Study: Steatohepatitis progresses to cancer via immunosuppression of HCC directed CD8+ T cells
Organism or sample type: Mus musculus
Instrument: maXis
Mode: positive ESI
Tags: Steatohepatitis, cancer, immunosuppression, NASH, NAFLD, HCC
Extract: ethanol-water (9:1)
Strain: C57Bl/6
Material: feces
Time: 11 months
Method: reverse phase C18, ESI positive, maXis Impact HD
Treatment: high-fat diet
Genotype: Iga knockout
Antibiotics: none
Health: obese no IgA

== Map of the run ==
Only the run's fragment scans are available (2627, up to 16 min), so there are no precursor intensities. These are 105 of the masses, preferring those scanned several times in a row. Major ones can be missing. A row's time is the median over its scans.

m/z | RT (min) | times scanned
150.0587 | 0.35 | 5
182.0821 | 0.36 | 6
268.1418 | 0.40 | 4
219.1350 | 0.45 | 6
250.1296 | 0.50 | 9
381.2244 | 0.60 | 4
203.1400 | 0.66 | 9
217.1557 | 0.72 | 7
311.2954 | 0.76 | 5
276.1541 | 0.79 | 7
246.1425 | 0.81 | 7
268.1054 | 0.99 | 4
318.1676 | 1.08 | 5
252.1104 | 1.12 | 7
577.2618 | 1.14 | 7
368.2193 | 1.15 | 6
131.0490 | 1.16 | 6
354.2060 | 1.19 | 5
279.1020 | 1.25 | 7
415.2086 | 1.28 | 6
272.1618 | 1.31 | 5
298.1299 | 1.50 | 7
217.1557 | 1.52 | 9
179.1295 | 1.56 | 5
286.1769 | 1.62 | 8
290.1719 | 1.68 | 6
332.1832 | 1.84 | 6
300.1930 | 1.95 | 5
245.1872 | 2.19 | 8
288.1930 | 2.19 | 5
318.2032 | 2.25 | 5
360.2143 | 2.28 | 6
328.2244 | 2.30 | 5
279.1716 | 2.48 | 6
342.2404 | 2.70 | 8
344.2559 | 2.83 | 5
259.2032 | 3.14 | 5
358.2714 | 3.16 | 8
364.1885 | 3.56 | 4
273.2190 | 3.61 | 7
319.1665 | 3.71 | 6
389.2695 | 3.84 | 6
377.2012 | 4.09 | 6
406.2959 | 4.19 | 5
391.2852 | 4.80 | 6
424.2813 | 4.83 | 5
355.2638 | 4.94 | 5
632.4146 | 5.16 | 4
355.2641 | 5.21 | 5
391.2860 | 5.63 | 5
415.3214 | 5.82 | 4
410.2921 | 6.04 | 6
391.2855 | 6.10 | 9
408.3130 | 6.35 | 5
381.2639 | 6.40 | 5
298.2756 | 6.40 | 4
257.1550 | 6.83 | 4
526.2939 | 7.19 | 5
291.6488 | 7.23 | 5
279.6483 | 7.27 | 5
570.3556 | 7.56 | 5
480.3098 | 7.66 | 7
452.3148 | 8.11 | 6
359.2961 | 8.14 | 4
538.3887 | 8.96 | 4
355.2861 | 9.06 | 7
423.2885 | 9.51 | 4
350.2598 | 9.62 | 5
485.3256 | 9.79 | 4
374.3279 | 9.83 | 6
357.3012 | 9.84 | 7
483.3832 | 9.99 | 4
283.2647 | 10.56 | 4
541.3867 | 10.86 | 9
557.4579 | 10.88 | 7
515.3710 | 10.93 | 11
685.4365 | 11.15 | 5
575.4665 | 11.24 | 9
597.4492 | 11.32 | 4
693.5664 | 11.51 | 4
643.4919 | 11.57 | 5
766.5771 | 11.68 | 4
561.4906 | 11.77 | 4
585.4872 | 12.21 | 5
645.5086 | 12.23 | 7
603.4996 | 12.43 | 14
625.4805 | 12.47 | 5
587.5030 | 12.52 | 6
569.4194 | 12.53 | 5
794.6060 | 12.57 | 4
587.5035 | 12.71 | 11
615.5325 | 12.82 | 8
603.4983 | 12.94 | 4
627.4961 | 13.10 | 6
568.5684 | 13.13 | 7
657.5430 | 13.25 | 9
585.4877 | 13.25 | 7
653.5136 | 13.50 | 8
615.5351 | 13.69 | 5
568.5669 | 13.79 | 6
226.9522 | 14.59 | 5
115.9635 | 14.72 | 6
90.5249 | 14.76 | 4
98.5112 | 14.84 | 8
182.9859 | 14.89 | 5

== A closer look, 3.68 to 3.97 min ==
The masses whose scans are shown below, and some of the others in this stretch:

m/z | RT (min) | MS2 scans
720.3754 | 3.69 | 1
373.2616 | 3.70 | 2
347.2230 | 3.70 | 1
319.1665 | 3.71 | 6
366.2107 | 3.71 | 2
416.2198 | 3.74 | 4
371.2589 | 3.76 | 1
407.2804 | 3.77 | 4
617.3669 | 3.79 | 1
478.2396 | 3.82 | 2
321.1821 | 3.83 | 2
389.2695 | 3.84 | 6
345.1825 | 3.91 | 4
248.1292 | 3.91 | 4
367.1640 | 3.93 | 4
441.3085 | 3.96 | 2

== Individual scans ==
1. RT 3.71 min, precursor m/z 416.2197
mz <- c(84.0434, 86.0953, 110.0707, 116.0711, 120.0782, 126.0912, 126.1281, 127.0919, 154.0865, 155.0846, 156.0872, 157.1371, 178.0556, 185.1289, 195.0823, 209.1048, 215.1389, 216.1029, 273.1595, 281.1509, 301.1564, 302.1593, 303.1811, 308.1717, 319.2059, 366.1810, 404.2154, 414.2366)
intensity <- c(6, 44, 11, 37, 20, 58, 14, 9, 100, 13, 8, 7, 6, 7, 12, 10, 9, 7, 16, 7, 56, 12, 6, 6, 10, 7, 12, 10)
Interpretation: Best ion formula, uncertain: C22H30N3O5+.
Annotated peaks: 110.0707 = C5H8N3+; 116.0711 = C5H10NO2+; 126.0912 = C7H12NO+; 126.1281 = C8H16N+; 154.0865 = C8H12NO2+; 155.0846 = C12H11+; 185.1289 = C9H17N2O2+; 215.1389 = C10H19N2O3+; 216.1029 = C13H14NO2+; 273.1595 = C16H21N2O2+; 281.1509 = C14H21N2O4+; 301.1564 = C20H19N3+•; 366.1810 = C21H24N3O3+

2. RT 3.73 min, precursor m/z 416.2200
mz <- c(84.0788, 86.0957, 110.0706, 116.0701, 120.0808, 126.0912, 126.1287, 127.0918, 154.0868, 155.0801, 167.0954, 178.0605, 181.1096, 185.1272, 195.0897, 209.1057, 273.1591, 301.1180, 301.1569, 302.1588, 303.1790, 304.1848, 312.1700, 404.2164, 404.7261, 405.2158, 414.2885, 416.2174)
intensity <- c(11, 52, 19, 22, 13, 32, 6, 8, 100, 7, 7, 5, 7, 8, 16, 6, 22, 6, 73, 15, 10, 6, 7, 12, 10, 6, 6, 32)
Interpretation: Best ion formula, uncertain: C22H30N3O5+.
Annotated peaks: 86.0957 = C5H12N+; 110.0706 = C5H8N3+; 116.0701 = C5H10NO2+; 120.0808 = C8H10N+; 126.0912 = C7H12NO+; 154.0868 = C8H12NO2+; 178.0605 = C8H8N3O2+; 195.0897 = C10H13NO3+•; 273.1591 = C16H21N2O2+; 301.1180 = C16H17N2O4+; 301.1569 = C20H19N3+•; 312.1700 = C18H22N3O2+; 416.2174 = precursor

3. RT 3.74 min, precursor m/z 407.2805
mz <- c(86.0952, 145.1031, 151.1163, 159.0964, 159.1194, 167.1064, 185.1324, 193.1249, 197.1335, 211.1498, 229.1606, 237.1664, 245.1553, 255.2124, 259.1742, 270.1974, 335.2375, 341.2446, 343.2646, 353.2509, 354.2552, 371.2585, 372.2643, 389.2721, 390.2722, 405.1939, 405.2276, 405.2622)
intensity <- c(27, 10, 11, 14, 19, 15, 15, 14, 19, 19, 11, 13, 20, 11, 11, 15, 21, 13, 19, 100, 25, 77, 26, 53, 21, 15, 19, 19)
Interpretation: Precursor loses 2 H2O to 371.2585.

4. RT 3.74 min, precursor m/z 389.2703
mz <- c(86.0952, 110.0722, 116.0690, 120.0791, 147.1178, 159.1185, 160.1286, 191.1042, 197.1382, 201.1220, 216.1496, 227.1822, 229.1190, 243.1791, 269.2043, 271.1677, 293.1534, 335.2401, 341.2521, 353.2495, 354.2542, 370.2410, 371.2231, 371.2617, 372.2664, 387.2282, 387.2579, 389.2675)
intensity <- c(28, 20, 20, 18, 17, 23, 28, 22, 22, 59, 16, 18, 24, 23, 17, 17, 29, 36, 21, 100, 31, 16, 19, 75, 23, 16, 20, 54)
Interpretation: No confident match or formula.

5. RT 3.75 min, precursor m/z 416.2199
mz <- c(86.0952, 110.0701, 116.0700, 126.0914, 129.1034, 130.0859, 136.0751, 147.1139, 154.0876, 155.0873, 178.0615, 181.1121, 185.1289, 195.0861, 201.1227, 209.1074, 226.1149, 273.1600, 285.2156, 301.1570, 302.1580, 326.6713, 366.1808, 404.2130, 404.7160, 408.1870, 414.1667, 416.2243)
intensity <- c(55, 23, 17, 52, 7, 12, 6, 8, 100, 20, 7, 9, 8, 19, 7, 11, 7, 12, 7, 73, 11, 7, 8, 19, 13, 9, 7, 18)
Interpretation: Best ion formula, uncertain: C22H30N3O5+. This scan alone may not settle the call.

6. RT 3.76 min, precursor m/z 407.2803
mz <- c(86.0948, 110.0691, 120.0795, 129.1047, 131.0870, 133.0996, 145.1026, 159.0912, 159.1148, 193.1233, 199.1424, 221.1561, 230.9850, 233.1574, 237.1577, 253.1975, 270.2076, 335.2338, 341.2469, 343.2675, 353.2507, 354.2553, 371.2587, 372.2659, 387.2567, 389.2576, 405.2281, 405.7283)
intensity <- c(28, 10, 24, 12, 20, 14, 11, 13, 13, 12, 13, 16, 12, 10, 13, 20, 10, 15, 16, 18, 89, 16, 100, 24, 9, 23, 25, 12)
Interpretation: Precursor loses 2 H2O to 371.2587. Fragments with one fitting formula: 159.0912 C10H11N2+.

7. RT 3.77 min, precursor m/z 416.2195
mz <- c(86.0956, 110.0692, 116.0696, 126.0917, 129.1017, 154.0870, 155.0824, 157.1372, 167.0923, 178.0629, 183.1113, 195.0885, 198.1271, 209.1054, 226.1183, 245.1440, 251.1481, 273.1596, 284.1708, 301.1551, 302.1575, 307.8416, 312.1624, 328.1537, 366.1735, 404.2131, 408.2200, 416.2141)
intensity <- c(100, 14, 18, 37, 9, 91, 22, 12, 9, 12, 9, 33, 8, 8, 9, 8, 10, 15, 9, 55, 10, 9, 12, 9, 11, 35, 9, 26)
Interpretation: Ion C22H30N3O5+, likely [M+H]+ of C22H29N3O5; structure open. This scan alone may not settle the call.
Annotated peaks: 86.0956 = C5H12N+; 116.0696 = C5H10NO2+; 126.0917 = C7H12NO+; 129.1017 = C6H13N2O+; 154.0870 = C8H12NO2+; 155.0824 = C7H11N2O2+; 167.0923 = C6H15O5+; 178.0629 = C10H10O3+•; 195.0885 = C10H13NO3+•; 198.1271 = C14H16N+; 226.1183 = C10H16N3O3+; 273.1596 = C16H21N2O2+; 301.1551 = C17H21N2O3+; 328.1537 = C19H22NO4+ (loss of C3H8N2O); 416.2141 = precursor
Possible structures for C22H29N3O5 [M+H]+ (probability): 10% CCC(=O)N1CCCC1C(=O)NC(Cc1ccccc1)C(=O)N1CCCC1C(=O)O (in silico); 90% not listed

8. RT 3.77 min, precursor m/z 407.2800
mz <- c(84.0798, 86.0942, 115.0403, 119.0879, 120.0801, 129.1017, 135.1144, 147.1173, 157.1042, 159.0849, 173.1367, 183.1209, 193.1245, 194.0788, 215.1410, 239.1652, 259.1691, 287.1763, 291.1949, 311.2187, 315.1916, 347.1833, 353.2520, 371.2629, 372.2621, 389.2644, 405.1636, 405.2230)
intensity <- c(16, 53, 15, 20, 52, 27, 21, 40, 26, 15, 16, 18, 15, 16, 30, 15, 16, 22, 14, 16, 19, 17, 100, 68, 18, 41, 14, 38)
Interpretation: Fragments with one fitting formula: 147.1173 C11H15+, 120.0801 C8H10N+.

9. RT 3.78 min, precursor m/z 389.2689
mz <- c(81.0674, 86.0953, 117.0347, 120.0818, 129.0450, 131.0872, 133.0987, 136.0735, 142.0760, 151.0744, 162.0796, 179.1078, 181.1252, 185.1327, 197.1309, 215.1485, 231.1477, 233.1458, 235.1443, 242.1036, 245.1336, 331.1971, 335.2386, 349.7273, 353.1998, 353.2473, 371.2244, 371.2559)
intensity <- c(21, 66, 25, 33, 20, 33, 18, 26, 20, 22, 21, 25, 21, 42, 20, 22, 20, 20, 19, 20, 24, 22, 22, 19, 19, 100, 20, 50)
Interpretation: Precursor loses H2O to 371.2559, 2 H2O to 353.2473. Fragments with one fitting formula: 129.0450 C8H5N2+.

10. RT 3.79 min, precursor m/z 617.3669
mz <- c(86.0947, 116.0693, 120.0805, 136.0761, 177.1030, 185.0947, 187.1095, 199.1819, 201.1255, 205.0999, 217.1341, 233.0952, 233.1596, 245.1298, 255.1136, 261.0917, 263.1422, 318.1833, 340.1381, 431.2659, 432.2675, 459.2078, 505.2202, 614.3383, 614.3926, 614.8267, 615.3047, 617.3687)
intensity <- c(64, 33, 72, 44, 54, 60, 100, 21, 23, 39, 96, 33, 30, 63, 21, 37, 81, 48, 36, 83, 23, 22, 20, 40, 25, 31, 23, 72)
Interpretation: Ion C31H49N6O7+, likely [M+H]+ of C31H48N6O7; structure open. This scan alone may not settle the call.
Annotated peaks: 120.0805 = C8H10N+; 136.0761 = C8H10NO+; 177.1030 = C10H13N2O+; 185.0947 = C11H11N3+•; 187.1095 = C11H13N3+•; 201.1255 = C12H15N3+•; 217.1341 = C13H17N2O+; 233.0952 = C17H13O+; 233.1596 = C9H21N4O3+; 245.1298 = C14H17N2O2+; 255.1136 = C15H15N2O2+; 261.0917 = C18H13O2+; 263.1422 = C19H19O+; 340.1381 = C16H22NO7+; 431.2659 = C23H35N4O4+; 617.3687 = precursor

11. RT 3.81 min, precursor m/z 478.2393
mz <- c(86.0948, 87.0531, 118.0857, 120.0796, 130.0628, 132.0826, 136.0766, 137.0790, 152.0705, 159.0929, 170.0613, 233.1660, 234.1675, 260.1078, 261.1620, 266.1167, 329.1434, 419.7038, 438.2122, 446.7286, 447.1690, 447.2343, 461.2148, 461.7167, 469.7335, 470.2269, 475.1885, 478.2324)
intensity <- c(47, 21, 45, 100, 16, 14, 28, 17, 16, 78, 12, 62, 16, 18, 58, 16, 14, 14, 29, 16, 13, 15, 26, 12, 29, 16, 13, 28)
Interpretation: Fragments with one fitting formula: 118.0857 C5H12NO2+.

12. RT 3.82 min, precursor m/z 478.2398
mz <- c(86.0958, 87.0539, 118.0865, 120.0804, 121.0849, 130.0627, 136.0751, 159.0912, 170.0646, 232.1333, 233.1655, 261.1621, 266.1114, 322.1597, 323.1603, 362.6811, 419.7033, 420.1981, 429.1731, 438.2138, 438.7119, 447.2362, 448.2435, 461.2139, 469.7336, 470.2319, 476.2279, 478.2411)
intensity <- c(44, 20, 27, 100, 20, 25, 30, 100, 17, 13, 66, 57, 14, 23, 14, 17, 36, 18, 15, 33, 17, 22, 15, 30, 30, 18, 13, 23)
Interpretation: Fragments with one fitting formula: 159.0912 C10H11N2+, 120.0804 C8H10N+, 118.0865 C5H12NO2+, 86.0958 C5H12N+.

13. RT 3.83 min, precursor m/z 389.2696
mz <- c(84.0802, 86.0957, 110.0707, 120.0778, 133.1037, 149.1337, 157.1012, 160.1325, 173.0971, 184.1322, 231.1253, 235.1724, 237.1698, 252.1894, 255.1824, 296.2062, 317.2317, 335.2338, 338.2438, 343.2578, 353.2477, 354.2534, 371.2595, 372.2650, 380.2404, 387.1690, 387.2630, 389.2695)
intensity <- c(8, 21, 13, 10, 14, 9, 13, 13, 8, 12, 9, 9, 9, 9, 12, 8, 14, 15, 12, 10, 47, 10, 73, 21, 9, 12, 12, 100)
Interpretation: Precursor loses 2 H2O to 353.2477. Fragments with one fitting formula: 157.1012 C12H13+, 110.0707 C5H8N3+, 86.0957 C5H12N+, 84.0802 C5H10N+.

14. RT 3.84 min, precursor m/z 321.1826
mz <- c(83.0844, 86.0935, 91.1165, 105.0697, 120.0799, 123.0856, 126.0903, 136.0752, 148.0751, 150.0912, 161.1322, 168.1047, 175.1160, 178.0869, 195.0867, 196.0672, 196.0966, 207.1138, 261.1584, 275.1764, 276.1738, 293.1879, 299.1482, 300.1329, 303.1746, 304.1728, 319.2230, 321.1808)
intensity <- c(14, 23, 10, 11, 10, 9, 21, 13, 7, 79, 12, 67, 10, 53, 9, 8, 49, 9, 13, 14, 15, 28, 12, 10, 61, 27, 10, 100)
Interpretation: Ion C17H25N2O4+, likely [M+H]+ of C17H24N2O4; structure open.

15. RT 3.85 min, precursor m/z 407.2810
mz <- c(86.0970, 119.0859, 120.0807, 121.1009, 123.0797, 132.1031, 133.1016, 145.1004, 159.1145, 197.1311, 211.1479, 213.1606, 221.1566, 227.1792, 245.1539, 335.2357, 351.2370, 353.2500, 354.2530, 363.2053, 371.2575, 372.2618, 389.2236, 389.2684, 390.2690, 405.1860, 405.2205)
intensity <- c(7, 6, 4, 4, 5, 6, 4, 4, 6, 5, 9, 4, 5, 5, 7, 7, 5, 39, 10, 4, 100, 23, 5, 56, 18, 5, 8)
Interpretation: Composition C24H39O5+; not identified further. This scan alone may not settle the call.
Annotated peaks: 119.0859 = C9H11+; 121.1009 = C9H13+; 123.0797 = C8H11O+; 133.1016 = C10H13+; 145.1004 = C11H13+; 211.1479 = C16H19+; 227.1792 = C17H23+; 245.1539 = C16H21O2+; 335.2357 = C24H31O+; 371.2575 = C24H35O3+ (loss of 2 H2O); 389.2684 = C24H37O4+ (loss of H2O)

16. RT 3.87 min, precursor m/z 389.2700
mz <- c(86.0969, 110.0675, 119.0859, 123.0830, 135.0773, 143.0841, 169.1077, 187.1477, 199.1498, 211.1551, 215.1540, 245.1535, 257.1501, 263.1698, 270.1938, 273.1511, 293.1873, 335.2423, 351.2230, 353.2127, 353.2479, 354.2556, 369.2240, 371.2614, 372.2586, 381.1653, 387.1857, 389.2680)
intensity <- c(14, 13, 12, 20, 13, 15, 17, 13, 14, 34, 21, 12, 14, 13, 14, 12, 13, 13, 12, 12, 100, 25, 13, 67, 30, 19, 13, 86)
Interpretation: Precursor loses 2 H2O to 353.2479. Fragments with one fitting formula: 169.1077 C7H13N4O+, 119.0859 C9H11+, 86.0969 C5H12N+.

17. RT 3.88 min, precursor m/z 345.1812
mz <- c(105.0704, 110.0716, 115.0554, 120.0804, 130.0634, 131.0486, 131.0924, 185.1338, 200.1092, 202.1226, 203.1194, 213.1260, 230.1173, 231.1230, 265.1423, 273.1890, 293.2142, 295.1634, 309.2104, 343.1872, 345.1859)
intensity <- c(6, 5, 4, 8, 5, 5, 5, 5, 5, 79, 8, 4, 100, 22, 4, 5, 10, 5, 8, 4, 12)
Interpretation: Ion C19H25N2O4+, likely [M+H]+ of C19H24N2O4; structure open. This scan alone may not settle the call.
Annotated peaks: 105.0704 = C8H9+; 120.0804 = C8H10N+; 131.0486 = C9H7O+; 202.1226 = C13H16NO+; 230.1173 = C14H16NO2+; 265.1423 = C15H21O4+ (loss of C4H4N2)

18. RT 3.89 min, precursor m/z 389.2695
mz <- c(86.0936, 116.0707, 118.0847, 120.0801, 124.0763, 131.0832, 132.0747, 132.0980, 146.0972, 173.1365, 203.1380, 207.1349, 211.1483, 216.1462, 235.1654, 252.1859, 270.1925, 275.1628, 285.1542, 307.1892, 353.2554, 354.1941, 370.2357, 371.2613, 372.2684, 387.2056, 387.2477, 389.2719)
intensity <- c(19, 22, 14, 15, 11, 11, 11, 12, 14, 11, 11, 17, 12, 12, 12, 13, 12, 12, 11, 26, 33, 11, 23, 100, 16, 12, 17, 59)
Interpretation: Fragments with one fitting formula: 146.0972 C10H12N+, 124.0763 C7H10NO+, 120.0801 C8H10N+, 116.0707 C5H10NO2+.

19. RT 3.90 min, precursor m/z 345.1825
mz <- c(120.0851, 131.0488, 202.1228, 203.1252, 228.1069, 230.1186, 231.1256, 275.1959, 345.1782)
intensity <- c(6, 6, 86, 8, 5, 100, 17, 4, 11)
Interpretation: Ion C19H25N2O4+, likely [M+H]+ of C19H24N2O4; structure open.
Annotated peaks: 131.0488 = C9H7O+; 202.1228 = C13H16NO+; 230.1186 = C14H16NO2+; 231.1256 = C14H17NO2+•; 345.1782 = precursor
Possible structures for C19H24N2O4 [M+H]+ (probability): 16% CC(C)C(NC(=O)C=Cc1ccccc1)C(=O)N1CCCC1C(=O)O; 7% O=C(O)C1CCCN1C(=O)C1CCCN1C(=O)CCc1ccccc1 (in silico); 77% not listed

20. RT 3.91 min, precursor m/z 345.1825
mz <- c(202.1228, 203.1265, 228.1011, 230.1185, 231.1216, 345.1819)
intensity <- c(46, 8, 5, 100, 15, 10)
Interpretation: Ion C19H25N2O4+, likely [M+H]+ of C19H24N2O4; structure open.
Annotated peaks: 202.1228 = C13H16NO+; 228.1011 = C14H14NO2+; 230.1185 = C14H16NO2+; 345.1819 = precursor
Possible structures for C19H24N2O4 [M+H]+ (probability): 16% CC(C)C(NC(=O)C=Cc1ccccc1)C(=O)N1CCCC1C(=O)O; 7% O=C(O)C1CCCN1C(=O)C1CCCN1C(=O)CCc1ccccc1 (in silico); 77% not listed

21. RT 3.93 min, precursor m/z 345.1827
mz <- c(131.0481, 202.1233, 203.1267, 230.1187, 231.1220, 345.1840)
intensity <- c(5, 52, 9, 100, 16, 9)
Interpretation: Ion C19H25N2O4+, likely [M+H]+ of C19H24N2O4; structure open.
Annotated peaks: 131.0481 = C9H7O+; 202.1233 = C13H16NO+; 230.1187 = C14H16NO2+; 345.1840 = precursor
Possible structures for C19H24N2O4 [M+H]+ (probability): 16% CC(C)C(NC(=O)C=Cc1ccccc1)C(=O)N1CCCC1C(=O)O; 7% O=C(O)C1CCCN1C(=O)C1CCCN1C(=O)CCc1ccccc1 (in silico); 77% not listed

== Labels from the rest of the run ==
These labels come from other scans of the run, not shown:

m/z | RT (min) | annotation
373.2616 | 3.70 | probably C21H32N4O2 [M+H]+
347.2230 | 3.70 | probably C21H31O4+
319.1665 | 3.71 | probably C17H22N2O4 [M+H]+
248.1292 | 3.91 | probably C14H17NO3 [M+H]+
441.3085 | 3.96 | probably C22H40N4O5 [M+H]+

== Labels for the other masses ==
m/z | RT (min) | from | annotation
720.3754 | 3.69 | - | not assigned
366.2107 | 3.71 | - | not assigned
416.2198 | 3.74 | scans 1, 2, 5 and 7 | probably C22H29N3O5 [M+H]+
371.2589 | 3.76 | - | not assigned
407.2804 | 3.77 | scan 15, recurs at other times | probably C24H39O5+ (perhaps background, or a peak's tail)
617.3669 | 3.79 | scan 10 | probably C31H48N6O7 [M+H]+
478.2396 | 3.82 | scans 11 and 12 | not assigned
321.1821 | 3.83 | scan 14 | probably C17H24N2O4 [M+H]+
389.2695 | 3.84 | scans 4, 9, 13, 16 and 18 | not assigned
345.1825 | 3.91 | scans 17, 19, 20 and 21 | probably C19H24N2O4 [M+H]+
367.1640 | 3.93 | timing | probably [M+Na]+ of the molecule that gives 345.1825 (C19H24N2O4)

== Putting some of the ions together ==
- At 3.91 min, 2 masses probably come from one molecule, C19H24N2O4: 345.1825 [M+H]+ and 367.1640 [M+Na]+.